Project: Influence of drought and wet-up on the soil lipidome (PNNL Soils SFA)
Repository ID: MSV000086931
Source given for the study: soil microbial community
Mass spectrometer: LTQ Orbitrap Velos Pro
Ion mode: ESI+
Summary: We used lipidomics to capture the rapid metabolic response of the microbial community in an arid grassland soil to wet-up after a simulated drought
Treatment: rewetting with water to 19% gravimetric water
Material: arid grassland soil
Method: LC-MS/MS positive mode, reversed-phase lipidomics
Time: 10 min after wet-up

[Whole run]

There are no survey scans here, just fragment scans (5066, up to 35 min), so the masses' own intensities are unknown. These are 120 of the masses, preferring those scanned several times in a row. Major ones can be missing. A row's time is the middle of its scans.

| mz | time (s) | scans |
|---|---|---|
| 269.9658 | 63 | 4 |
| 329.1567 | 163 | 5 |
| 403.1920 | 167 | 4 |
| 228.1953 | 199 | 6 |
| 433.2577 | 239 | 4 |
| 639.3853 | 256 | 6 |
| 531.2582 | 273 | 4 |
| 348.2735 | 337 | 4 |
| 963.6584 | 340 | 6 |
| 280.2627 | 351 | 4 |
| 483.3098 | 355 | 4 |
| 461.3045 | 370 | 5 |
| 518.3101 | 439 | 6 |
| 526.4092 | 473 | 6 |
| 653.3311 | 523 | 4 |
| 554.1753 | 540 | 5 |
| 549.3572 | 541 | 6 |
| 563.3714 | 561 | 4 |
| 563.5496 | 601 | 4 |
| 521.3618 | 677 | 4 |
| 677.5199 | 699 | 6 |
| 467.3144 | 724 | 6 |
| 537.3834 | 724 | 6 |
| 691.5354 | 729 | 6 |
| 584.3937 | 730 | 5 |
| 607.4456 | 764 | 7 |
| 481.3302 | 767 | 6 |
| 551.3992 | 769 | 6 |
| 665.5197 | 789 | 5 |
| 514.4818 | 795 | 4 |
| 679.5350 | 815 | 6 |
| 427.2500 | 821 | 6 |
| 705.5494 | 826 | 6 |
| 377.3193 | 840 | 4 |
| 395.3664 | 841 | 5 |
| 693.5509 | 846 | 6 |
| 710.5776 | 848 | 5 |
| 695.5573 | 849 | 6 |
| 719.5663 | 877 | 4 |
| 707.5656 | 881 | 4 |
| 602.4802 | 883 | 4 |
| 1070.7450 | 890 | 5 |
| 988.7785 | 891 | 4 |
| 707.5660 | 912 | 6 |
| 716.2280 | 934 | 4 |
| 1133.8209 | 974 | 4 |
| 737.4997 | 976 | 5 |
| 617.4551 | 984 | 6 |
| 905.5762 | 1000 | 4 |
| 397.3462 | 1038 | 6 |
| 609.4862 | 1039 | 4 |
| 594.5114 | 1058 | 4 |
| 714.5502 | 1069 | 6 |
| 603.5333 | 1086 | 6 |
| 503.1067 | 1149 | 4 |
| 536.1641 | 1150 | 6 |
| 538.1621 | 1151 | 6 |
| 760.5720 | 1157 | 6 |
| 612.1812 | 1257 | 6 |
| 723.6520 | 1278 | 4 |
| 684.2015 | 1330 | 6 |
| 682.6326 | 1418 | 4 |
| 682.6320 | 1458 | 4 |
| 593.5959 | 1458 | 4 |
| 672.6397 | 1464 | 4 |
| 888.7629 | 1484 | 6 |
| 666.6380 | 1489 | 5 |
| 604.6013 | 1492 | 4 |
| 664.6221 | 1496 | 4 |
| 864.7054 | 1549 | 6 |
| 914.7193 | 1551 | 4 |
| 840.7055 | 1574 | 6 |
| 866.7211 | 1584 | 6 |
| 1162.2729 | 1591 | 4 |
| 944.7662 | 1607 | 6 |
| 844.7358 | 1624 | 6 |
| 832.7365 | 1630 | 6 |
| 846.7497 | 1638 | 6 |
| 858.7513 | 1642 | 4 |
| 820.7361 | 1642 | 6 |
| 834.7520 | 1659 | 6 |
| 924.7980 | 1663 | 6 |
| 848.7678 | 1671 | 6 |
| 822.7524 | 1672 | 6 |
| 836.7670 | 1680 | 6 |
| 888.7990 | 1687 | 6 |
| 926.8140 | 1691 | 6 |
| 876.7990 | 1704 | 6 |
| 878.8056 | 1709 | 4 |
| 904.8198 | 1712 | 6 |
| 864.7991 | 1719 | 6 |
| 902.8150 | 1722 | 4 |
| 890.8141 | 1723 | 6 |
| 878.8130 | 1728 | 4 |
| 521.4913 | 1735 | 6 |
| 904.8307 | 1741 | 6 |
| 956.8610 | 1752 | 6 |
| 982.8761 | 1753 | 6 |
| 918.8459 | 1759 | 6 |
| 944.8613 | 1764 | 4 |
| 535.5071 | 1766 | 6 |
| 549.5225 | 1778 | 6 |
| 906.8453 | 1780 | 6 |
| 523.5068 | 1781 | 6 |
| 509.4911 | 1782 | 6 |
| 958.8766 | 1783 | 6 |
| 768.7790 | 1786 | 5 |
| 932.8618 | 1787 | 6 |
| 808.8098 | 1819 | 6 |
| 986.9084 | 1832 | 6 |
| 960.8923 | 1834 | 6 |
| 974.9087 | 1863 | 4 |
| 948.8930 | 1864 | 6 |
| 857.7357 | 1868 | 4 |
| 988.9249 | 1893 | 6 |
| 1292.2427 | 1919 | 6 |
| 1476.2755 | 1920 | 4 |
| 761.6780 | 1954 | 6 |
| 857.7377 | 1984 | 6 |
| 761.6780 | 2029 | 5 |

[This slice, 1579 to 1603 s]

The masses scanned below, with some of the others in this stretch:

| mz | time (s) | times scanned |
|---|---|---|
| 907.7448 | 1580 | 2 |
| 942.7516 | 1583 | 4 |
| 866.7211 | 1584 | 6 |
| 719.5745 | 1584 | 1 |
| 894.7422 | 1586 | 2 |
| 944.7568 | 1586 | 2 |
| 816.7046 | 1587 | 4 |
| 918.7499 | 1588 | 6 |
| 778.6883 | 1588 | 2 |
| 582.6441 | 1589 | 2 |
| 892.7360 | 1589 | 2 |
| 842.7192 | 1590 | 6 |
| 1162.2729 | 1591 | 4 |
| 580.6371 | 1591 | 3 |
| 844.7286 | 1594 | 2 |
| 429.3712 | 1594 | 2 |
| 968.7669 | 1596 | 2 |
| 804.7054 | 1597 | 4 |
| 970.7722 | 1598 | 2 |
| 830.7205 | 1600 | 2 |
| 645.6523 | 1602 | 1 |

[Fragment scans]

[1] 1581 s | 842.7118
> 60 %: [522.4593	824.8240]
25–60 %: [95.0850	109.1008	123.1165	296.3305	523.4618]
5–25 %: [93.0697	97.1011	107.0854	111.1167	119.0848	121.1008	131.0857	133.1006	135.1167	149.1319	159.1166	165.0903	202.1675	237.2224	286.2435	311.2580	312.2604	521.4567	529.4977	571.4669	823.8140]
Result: Best ion formula, uncertain: C53H94NO6+. The selected precursor is its M+2 isotope peak. Confidence 0.64.

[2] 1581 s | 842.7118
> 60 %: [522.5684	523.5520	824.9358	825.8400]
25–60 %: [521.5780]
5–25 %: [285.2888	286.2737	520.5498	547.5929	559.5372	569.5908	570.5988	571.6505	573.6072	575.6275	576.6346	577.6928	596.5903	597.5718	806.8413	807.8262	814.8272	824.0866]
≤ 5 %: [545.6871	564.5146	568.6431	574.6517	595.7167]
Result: Best ion formula, uncertain: C53H94NO6+. The selected precursor is its M+2 isotope peak.

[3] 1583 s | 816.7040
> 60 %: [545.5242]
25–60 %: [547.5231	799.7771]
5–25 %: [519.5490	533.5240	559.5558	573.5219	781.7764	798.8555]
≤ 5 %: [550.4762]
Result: Best ion formula, uncertain: C51H94NO6+. This scan alone may not settle the call. Much of the strong signal is not assigned to this ion.

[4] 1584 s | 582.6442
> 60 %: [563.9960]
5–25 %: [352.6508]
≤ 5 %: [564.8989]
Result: Reads as inorganic or metal-containing ion. This scan alone may not settle the call. Confidence 0.78.

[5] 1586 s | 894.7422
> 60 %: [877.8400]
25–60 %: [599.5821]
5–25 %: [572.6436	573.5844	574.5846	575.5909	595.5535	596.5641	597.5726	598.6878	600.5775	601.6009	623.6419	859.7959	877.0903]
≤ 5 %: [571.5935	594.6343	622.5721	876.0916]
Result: Best ion formula, uncertain: C57H98NO6+. The selected precursor is its M+2 isotope peak.

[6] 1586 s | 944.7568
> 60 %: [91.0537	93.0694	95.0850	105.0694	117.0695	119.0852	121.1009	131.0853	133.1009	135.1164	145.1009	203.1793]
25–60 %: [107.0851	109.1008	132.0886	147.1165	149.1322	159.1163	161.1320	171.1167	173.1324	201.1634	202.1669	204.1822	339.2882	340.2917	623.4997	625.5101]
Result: Best ion formula, uncertain: C61H100NO6+.

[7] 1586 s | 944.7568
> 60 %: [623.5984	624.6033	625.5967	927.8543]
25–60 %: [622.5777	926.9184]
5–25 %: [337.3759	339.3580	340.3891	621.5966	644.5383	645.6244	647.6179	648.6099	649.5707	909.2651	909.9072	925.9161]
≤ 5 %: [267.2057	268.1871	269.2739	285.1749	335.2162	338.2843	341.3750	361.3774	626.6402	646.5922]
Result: Best ion formula, uncertain: C61H100NO6+. The selected precursor is its M+2 isotope peak. Confidence 0.68.

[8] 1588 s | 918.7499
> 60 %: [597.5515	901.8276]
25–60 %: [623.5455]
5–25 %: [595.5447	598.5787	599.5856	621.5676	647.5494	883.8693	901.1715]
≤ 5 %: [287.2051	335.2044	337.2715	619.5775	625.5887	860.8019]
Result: Best ion formula, uncertain: C59H100NO6+.

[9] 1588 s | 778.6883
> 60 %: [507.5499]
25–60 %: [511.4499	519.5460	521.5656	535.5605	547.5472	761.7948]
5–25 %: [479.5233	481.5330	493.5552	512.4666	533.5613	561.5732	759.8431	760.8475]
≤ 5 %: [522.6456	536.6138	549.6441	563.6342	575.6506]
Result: The ion is C48H92NO6+. This scan alone may not settle the call.

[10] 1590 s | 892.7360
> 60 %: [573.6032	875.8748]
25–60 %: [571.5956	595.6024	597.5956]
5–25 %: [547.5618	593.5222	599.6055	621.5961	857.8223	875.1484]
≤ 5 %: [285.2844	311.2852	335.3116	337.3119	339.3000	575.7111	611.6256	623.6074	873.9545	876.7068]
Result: Best ion formula, uncertain: C57H98NO6+.

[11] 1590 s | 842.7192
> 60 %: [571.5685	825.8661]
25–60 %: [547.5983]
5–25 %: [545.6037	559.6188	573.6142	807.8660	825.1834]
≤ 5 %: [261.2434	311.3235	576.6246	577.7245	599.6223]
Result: Best ion formula, uncertain: C53H96NO6+.

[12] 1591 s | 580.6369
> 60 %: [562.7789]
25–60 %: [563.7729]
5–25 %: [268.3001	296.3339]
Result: Reads as inorganic or metal-containing ion. This scan alone may not settle the call. Confidence 0.78.

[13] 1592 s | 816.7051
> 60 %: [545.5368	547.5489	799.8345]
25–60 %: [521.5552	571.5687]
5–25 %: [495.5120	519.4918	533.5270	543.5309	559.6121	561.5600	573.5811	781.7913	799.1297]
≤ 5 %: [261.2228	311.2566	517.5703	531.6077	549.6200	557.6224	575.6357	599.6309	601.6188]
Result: Best ion formula, uncertain: C51H94NO6+.

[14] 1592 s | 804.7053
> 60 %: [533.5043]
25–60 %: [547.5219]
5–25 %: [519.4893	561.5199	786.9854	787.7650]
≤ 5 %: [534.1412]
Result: The ion is C50H94NO6+. This scan alone may not settle the call.

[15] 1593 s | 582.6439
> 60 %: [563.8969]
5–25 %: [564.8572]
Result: Reads as inorganic or metal-containing ion. This scan alone may not settle the call. Confidence 0.78.

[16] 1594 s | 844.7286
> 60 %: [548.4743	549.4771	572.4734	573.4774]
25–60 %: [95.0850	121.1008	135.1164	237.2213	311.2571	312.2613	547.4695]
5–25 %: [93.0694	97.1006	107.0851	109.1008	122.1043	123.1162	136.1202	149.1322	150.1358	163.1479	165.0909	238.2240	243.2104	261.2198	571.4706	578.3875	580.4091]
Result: Best ion formula, uncertain: C53H96NO6+. The selected precursor is its M+2 isotope peak.

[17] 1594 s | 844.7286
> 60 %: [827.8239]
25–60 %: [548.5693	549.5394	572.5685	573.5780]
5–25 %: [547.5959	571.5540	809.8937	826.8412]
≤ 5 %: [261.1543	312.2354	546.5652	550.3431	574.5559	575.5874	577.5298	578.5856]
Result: Best ion formula, uncertain: C53H96NO6+. The selected precursor is its M+2 isotope peak.

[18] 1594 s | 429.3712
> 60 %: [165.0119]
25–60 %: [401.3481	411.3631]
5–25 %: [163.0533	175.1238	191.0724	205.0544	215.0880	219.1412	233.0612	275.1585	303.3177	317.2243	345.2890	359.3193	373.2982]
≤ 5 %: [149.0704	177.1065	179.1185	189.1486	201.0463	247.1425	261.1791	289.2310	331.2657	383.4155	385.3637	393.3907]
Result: Best ion formula, uncertain: C29H49O2+. Much of the strong signal is not assigned to this ion.

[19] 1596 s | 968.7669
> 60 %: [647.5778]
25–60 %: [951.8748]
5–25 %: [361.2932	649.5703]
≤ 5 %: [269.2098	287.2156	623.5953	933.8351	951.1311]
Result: The ion is C63H102NO6+.

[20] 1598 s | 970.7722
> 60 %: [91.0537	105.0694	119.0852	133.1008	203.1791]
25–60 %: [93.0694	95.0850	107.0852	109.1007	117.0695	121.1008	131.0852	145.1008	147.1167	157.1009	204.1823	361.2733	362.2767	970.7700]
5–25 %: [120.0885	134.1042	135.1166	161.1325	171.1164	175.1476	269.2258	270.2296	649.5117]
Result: Best ion formula, uncertain: C63H102NO6+.

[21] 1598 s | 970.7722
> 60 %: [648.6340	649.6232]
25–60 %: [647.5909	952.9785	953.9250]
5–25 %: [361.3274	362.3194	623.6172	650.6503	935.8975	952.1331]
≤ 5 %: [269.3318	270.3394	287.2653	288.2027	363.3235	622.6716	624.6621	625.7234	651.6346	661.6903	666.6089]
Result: Best ion formula, uncertain: C63H102NO6+. The selected precursor is its M+2 isotope peak.

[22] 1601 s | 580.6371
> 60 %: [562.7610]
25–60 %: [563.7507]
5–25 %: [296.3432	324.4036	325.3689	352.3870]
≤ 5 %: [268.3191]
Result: Reads as inorganic or metal-containing ion. This scan alone may not settle the call. Confidence 0.78.

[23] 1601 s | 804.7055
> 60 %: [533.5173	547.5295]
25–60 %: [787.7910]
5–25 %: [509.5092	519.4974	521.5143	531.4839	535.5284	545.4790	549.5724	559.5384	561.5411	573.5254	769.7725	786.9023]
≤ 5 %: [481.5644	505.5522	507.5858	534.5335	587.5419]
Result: Best ion formula, uncertain: C50H94NO6+. Confidence 0.77.
Peaks:
507.5858: C36H75+
545.4790: C35H63NO3+•

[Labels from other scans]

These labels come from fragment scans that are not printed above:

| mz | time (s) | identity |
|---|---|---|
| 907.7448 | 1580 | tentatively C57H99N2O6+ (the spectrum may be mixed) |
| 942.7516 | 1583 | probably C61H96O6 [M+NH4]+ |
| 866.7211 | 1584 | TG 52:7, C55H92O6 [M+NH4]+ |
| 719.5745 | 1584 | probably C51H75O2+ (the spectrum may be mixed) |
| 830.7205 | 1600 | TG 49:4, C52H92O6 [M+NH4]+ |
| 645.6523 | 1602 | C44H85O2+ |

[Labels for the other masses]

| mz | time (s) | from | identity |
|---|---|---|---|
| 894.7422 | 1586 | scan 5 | perhaps an isotope peak of C57H98NO6+ |
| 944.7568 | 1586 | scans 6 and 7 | perhaps an isotope peak of C61H100NO6+ |
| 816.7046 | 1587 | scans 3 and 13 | tentatively C51H94NO6+ (the spectrum may be mixed) |
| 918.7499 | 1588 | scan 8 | tentatively C59H100NO6+ |
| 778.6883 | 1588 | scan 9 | probably C48H92NO6+ |
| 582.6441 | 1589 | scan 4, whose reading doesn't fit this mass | not assigned |
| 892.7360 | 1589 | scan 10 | tentatively C57H98NO6+ |
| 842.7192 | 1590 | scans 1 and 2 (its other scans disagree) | perhaps an isotope peak of C53H94NO6+ |
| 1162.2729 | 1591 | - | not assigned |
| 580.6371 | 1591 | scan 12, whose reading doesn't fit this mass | not assigned |
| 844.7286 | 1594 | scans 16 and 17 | perhaps an isotope peak of C53H96NO6+ |
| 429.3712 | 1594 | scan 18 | tentatively C29H49O2+ (the spectrum may be mixed) |
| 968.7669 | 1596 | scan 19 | probably C63H102NO6+ |
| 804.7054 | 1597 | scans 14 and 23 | probably C50H94NO6+ |
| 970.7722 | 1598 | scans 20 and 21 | perhaps an isotope peak of C63H102NO6+ |